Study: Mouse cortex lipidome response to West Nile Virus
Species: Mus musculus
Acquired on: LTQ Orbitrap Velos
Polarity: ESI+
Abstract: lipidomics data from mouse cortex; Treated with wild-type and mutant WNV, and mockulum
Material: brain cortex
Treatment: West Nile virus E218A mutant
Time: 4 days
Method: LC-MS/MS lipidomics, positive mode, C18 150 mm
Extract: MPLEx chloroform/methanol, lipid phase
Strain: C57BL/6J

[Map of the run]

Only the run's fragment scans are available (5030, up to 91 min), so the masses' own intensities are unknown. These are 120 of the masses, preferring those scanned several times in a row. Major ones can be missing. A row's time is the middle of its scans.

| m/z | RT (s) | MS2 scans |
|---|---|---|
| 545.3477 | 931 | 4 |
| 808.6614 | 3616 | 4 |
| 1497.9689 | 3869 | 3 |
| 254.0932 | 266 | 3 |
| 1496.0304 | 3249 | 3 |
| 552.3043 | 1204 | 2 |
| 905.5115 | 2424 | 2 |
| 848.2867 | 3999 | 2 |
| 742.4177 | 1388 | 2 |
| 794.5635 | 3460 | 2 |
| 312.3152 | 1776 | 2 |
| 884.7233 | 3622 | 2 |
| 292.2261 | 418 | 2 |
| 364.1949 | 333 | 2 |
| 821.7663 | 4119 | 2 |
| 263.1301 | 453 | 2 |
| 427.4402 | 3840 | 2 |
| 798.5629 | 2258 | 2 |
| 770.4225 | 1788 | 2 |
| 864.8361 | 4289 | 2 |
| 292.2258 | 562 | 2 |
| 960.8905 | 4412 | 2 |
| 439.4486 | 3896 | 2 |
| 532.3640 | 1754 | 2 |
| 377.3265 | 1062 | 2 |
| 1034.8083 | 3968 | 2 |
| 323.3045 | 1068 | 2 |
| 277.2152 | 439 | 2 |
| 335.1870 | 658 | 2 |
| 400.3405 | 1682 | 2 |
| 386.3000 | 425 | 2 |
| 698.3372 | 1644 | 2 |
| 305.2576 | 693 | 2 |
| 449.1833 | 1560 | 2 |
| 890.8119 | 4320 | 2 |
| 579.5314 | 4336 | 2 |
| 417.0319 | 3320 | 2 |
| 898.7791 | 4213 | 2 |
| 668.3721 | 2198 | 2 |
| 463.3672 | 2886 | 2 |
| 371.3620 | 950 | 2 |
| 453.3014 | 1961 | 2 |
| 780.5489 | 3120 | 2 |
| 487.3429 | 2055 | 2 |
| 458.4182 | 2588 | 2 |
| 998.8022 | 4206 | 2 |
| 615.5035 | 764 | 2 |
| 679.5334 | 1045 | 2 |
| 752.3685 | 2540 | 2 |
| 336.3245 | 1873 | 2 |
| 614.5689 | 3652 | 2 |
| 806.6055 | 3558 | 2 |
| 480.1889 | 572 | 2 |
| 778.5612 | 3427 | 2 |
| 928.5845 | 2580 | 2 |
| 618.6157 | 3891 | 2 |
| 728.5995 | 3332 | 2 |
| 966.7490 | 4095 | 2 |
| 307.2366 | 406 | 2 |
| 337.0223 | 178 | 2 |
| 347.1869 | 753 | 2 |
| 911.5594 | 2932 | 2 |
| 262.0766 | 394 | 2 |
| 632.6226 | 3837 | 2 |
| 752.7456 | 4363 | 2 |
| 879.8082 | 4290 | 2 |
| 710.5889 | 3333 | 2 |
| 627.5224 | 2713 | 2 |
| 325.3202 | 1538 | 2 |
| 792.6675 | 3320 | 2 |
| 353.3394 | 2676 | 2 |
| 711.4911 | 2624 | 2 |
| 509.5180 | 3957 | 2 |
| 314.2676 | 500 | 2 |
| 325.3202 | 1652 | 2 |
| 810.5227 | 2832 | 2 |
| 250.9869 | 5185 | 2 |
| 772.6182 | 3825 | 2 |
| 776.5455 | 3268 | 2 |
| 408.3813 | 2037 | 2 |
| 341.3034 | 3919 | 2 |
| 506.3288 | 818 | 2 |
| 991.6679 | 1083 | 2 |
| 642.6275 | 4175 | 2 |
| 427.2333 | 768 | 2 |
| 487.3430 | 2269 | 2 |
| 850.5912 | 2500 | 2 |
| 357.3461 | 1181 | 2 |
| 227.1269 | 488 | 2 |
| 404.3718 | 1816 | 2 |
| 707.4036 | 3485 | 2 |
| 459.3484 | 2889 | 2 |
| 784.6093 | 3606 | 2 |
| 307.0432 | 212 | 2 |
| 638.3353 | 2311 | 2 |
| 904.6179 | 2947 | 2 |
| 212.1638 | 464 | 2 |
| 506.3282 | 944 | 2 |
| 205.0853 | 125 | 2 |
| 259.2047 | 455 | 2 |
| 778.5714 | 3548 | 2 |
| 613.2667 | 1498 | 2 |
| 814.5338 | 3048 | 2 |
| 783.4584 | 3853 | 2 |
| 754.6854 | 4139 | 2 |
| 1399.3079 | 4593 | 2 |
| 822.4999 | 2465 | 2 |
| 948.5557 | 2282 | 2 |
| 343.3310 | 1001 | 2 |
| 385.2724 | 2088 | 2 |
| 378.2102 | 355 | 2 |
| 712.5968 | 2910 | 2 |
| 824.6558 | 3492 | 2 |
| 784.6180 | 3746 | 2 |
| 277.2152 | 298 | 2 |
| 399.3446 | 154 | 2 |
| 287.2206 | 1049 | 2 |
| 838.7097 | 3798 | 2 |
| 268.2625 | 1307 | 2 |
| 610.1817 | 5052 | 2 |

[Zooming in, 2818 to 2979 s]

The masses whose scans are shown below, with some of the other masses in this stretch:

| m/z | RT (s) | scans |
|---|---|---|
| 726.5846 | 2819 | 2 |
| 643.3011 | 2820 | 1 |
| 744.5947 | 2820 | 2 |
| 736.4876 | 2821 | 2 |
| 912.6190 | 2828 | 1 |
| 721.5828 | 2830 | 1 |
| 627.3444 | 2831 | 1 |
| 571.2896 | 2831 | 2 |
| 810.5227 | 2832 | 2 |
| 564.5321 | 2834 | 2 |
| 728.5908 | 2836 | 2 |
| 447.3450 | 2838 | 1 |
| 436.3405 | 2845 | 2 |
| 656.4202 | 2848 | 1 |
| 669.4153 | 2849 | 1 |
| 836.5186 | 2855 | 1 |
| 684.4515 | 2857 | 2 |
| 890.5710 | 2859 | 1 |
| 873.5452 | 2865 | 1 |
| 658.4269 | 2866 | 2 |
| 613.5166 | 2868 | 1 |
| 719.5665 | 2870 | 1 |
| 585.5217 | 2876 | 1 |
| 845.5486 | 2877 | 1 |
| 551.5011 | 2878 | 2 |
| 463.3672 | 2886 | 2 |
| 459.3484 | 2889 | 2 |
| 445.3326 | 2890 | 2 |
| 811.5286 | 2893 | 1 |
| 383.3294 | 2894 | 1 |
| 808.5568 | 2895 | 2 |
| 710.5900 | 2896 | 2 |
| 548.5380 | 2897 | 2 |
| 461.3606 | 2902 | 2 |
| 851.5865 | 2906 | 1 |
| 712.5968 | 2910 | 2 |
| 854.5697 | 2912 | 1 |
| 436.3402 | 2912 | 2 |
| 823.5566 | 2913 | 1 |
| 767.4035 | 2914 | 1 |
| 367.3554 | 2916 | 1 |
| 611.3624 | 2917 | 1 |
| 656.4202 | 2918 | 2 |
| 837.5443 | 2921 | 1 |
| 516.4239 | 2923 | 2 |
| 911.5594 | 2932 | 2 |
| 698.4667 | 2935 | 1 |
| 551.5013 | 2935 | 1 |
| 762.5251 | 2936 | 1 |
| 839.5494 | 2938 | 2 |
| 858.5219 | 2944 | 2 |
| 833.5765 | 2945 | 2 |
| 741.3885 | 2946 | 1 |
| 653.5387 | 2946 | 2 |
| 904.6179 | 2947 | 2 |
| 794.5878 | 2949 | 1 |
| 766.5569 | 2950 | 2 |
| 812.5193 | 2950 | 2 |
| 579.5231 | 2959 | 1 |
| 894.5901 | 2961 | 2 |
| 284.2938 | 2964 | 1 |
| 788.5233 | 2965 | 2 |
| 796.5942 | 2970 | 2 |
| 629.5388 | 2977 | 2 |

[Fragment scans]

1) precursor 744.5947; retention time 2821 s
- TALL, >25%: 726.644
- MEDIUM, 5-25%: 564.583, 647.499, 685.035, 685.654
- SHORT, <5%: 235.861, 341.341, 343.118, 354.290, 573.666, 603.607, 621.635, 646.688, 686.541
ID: Ion formula probably C42H82NO9+. This ion alone may not settle the call. Some main peaks are unassigned, so the spectrum may be mixed.

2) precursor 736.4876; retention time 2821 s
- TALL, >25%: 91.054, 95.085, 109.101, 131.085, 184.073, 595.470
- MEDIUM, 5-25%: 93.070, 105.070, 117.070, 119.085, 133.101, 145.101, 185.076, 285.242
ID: Ion formula C41H71NO8P+; adduct and structure open. Estimated probability 1.00. Class: Glycerophospholipids.
Peak formulas, by exact mass:
595.470: C39H63O4+
285.242: C17H33O3+
184.073: C5H15NO4P+
145.101: C11H13+
133.101: C10H13+
131.085: C10H11+
119.085: C9H11+
117.070: C9H9+
109.101: C8H13+
105.070: C8H9+
95.085: C7H11+
93.070: C7H9+
91.054: C7H7+

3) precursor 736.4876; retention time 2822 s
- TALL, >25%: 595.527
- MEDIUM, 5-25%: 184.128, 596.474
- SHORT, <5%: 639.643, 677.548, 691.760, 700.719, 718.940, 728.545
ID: Ion formula probably C41H71NO8P+.

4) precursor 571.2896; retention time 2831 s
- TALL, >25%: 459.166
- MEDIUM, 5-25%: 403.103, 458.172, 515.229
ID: [M+Na]+ of C27H50O7P2; best candidate, uncertain: Belfosdil, CCCCOP(=O)(CC(CCOc1ccccc1)CP(=O)(OCCCC)OCCCC)OCCCC. Estimated probability 0.57. Class: Organic phosphonic acids and derivatives.
Peak formulas, by exact mass:
515.229: C23H42NaO7P2+ loss of C4H8
459.166: C19H34NaO7P2+
403.103: C15H26NaO7P2+
Chance of each structure for C27H50O7P2 [M+Na]+:
Belfosdil, CCCCOP(=O)(CC(CCOc1ccccc1)CP(=O)(OCCCC)OCCCC)OCCCC (0.57)
none of these (0.43)

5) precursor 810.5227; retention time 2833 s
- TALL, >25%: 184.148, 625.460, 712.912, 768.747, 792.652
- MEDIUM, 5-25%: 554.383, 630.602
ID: Ion formula probably C44H77NO10P+.

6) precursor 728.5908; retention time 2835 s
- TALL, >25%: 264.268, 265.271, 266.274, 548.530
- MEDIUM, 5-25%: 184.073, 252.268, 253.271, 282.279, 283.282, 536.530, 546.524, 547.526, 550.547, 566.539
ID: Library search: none. No confident formula. Neutral losses: C6H10O5 to 566.539, C6H12O6 to 548.530.

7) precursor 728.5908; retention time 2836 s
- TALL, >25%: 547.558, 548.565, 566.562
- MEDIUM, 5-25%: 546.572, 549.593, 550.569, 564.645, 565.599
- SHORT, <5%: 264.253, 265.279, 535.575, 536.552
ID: Ion formula probably C42H80NO8+. The selected precursor is its M+2 isotope peak.

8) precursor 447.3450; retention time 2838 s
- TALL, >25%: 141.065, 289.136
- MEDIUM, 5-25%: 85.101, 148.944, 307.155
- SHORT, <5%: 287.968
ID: Ion formula probably C28H47O4+. Some main peaks are unassigned, so the spectrum may be mixed.

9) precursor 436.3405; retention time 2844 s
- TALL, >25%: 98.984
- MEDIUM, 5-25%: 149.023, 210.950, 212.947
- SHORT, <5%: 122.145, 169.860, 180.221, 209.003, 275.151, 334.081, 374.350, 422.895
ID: Ion formula probably C26H46NO4+. Some main peaks are unassigned, so the spectrum may be mixed.

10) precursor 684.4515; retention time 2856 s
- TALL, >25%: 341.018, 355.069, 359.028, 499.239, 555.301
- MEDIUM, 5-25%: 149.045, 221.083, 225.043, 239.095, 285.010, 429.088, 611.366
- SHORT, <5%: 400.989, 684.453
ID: Likely siloxane background ion. Estimated probability 0.95.

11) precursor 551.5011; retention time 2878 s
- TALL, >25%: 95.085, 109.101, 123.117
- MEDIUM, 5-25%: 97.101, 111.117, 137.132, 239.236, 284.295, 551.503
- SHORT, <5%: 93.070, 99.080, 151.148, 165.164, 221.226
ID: Ion formula C35H67O4+; adduct and structure open. Estimated probability 1.00. Class: Glycerolipids.
Peak formulas, by exact mass:
551.503: C35H67O4+ precursor
239.236: C16H31O+
151.148: C11H19+
137.132: C10H17+
123.117: C9H15+
111.117: C8H15+
109.101: C8H13+
97.101: C7H13+
95.085: C7H11+

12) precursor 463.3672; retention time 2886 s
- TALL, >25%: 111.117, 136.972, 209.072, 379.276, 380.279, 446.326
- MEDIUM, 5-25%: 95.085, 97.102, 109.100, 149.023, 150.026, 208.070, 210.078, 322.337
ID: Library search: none. No confident formula. Low-mass fragments fit 111.117 C8H15+, 109.100 C8H13+, 97.102 C7H13+, 95.085 C7H11+.

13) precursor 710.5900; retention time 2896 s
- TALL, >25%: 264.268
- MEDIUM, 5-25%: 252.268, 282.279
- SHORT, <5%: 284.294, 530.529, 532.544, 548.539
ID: Ion formula C42H80NO7+; adduct and structure open. Estimated probability 1.00. Class: Sphingolipids.
Peak formulas, by exact mass:
282.279: C18H36NO+
264.268: C18H34N+
252.268: C17H34N+

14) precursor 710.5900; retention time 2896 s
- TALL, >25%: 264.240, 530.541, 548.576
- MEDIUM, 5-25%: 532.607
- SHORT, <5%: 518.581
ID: Ion C42H80NO7+, likely [M+H-H2O]+ of C42H81NO8; structure open. This scan alone may not settle the call. Estimated probability 0.92.
Peak formulas, by exact mass:
548.576: C37H74NO+

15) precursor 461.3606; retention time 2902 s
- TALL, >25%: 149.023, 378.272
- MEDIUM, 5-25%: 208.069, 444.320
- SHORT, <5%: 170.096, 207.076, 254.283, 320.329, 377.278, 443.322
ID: Ion C29H49O4+, likely [M+H]+ of C29H48O4; structure open. Estimated probability 0.95. Class: Benzene and substituted derivatives.
Peak formulas, by exact mass:
149.023: C8H5O3+
Chance of each structure for C29H48O4 [M+H]+:
1-O-decyl 2-O-undecyl benzene-1,2-dicarboxylate, CCCCCCCCCCCOC(=O)c1ccccc1C(=O)OCCCCCCCCCC (0.16)
CCCCCCCCCCCCCCOC(=O)c1ccccc1C(=O)OC(C(C)C)C(C)C (0.11)
2-O-heptan-2-yl 1-O-tetradecyl benzene-1,2-dicarboxylate, CCCCCCCCCCCCCCOC(=O)c1ccccc1C(=O)OC(C)CCCCC (0.09)
CCCCCCCCCCCCCCOC(=O)c1ccccc1C(=O)OC(C)CCC(C)C (0.05)
1-O-octyl 2-O-tridecyl benzene-1,2-dicarboxylate, CCCCCCCCCCCCCOC(=O)c1ccccc1C(=O)OCCCCCCCC (0.04)
none of these (0.55)

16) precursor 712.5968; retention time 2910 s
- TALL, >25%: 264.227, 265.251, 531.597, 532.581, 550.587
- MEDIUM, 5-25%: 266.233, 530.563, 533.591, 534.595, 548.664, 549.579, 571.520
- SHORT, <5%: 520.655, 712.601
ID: A weak lead: HexCer 36:1;O2, C42H81NO8, [M+H-H2O]+. The selected precursor is its M+2 isotope peak. Estimated probability 0.51.

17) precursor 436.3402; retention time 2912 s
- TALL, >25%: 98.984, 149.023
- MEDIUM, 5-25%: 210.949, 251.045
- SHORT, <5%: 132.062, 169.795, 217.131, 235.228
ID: Ion formula probably C26H46NO4+. Some main peaks are unassigned, so the spectrum may be mixed.

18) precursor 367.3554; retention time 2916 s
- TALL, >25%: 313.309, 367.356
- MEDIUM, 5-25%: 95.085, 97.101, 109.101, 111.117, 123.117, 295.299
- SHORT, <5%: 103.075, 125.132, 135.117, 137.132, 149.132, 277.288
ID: Ion formula C24H47O2+; adduct and structure open. Estimated probability 0.92. Class: Fatty Acyls.
Peak formulas, by exact mass:
367.356: C24H47O2+ precursor
313.309: C20H41O2+ loss of C4H6
295.299: C20H39O+ loss of C4H8O
137.132: C10H17+
123.117: C9H15+
111.117: C8H15+
109.101: C8H13+
103.075: C5H11O2+
97.101: C7H13+
95.085: C7H11+

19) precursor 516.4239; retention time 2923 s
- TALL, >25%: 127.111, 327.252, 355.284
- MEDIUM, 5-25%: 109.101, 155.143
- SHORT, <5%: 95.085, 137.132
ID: Ion C29H58NO6+, likely [M+NH4]+ of C29H54O6; structure open. Estimated probability 0.99. Class: Glycerolipids.
Peak formulas, by exact mass:
355.284: C21H39O4+
327.252: C19H35O4+
155.143: C10H19O+
127.111: C8H15O+
109.101: C8H13+
95.085: C7H11+

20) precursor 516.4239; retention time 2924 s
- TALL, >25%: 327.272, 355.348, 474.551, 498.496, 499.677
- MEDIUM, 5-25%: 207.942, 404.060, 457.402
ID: Ion formula C29H58NO6+; adduct and structure open. This scan alone may not settle the call.

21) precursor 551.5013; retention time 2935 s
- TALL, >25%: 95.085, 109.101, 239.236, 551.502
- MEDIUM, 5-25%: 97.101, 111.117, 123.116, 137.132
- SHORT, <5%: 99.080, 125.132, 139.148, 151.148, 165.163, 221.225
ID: Ion formula C35H67O4+; adduct and structure open. Estimated probability 1.00. Class: Glycerolipids.
Peak formulas, by exact mass:
551.502: C35H67O4+ precursor
239.236: C16H31O+
221.225: C16H29+
165.163: C12H21+
151.148: C11H19+
137.132: C10H17+
125.132: C9H17+
123.116: C9H15+
111.117: C8H15+
109.101: C8H13+
97.101: C7H13+
95.085: C7H11+

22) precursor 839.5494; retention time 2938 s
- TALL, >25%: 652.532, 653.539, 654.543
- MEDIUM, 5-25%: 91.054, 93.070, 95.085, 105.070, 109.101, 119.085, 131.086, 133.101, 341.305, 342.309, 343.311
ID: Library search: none. No confident formula. Low-mass fragments fit 133.101 C10H13+, 131.086 C10H11+, 119.085 C9H11+, 109.101 C8H13+, 105.070 C8H9+, 95.085 C7H11+, 93.070 C7H9+, 91.054 C7H7+.

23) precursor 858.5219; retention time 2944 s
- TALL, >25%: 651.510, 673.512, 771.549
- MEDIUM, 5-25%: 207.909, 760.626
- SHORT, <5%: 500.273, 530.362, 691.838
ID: Ion formula C46H78NNaO10P+; adduct and structure open. This ion alone may not settle the call.

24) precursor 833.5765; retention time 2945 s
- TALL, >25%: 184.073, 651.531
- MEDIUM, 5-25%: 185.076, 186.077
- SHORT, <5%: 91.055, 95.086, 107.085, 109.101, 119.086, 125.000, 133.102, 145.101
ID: A weak lead: PE 42:8, C47H78NO8P, [M+NH4]+. This scan alone may not settle the call. Estimated probability 0.66.
Peak formulas, by exact mass:
184.073: C5H15NO4P+

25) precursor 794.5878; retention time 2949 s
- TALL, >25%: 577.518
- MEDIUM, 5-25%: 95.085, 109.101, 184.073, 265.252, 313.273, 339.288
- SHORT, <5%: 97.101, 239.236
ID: Ion formula probably C42H85NO10P+.
Peak formulas, by exact mass:
577.518: C37H69O4+
339.288: C21H39O3+
313.273: C19H37O3+
265.252: C18H33O+
184.073: C5H15NO4P+
109.101: C8H13+
95.085: C7H11+

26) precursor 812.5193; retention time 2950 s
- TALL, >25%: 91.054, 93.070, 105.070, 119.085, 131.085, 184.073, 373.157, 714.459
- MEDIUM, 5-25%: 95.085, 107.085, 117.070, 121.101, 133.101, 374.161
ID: Ion formula C47H75NO8P+; adduct and structure open. Estimated probability 1.00. Class: Glycerophospholipids.
Peak formulas, by exact mass:
714.459: C42H67O7P+•
373.157: C28H21O+
184.073: C5H15NO4P+
133.101: C10H13+
131.085: C10H11+
121.101: C9H13+
119.085: C9H11+
117.070: C9H9+
107.085: C8H11+
105.070: C8H9+
95.085: C7H11+
93.070: C7H9+
91.054: C7H7+

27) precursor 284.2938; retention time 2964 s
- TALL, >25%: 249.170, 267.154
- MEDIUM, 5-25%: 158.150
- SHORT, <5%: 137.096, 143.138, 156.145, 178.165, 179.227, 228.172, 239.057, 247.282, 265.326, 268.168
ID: Ion formula probably C18H38NO+.

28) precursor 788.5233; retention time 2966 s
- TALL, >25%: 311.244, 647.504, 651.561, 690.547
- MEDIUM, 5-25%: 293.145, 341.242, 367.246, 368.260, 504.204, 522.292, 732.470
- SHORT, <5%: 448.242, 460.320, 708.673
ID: Lipid: PE 40:8 (C45H74NO8P, [M+H]+).
Peak formulas, by exact mass:
690.547: C45H72NO4+ loss of H3PO4
647.504: C43H67O4+
367.246: C21H35O5+

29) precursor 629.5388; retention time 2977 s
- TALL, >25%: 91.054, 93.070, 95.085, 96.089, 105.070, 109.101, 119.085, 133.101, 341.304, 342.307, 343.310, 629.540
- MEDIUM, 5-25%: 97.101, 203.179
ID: Ion formula probably C41H71O4+. The selected precursor is its M+2 isotope peak. Estimated probability 0.74.

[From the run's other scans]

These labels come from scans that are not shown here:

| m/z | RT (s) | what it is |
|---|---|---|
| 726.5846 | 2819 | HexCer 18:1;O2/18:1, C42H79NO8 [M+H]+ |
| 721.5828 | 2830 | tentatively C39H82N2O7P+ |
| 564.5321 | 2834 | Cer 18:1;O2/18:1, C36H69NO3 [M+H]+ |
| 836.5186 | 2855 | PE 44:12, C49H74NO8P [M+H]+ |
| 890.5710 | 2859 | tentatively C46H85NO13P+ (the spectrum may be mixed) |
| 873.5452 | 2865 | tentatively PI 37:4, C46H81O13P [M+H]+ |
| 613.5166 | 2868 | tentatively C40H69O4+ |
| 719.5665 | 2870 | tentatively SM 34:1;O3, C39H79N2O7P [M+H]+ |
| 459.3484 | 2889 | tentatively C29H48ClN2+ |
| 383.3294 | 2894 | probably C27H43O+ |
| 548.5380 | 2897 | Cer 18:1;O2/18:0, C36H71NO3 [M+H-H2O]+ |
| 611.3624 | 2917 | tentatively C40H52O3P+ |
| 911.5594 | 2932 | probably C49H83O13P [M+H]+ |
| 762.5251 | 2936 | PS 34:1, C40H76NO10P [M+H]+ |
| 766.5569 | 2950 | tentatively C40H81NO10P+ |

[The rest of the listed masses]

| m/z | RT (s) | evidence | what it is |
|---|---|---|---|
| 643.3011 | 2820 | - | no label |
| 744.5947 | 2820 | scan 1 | tentatively C42H82NO9+ (the spectrum may be mixed) |
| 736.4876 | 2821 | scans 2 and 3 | C41H71NO8P+ |
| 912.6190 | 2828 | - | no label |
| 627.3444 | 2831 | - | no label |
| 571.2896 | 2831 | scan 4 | tentatively Belfosdil, C27H50O7P2 [M+Na]+ |
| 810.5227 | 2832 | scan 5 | tentatively C44H77NO10P+ |
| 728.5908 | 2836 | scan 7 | perhaps an isotope peak of C42H80NO8+ |
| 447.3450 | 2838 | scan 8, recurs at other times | tentatively C28H47O4+ (the spectrum may be mixed) (perhaps background, or a peak's tail) |
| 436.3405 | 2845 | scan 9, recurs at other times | tentatively C26H46NO4+ (the spectrum may be mixed) (perhaps background, or a peak's tail) |
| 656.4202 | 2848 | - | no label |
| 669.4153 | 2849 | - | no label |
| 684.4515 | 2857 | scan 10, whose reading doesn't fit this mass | no label |
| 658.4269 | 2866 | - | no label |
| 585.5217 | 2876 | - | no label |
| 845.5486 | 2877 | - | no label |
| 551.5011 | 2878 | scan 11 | C35H67O4+ |
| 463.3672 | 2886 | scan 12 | no label |
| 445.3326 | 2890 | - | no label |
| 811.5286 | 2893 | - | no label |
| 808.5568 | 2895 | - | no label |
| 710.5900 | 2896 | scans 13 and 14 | probably C42H81NO8 [M+H-H2O]+ |
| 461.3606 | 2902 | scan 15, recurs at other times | probably C29H48O4 [M+H]+ (perhaps background, or a peak's tail) |
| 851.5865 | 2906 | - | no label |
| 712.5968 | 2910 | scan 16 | perhaps an isotope peak of C42H80NO7+ |
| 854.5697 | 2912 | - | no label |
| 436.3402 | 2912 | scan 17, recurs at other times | tentatively C26H46NO4+ (the spectrum may be mixed) (perhaps background, or a peak's tail) |
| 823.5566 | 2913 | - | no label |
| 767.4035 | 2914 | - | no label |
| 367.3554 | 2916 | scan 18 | C24H47O2+ |
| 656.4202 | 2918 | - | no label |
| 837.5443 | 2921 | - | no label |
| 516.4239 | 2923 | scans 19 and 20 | probably C29H54O6 [M+NH4]+ |
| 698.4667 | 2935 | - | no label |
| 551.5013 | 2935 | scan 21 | C35H67O4+ |
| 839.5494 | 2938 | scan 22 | no label |
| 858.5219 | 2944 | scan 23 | probably C46H78NNaO10P+ |
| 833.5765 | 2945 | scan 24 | tentatively PE 42:8, C47H78NO8P [M+NH4]+ |
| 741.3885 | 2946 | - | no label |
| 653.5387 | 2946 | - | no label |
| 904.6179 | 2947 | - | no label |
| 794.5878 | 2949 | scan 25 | tentatively C42H85NO10P+ |
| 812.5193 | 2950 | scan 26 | C47H75NO8P+ |
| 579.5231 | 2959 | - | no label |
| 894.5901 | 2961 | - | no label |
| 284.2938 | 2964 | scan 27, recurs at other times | tentatively C18H38NO+ (perhaps background, or a peak's tail) |
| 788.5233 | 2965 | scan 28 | PE 40:8, C45H74NO8P [M+H]+ |
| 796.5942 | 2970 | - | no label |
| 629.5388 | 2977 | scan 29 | perhaps an isotope peak of C41H71O4+ |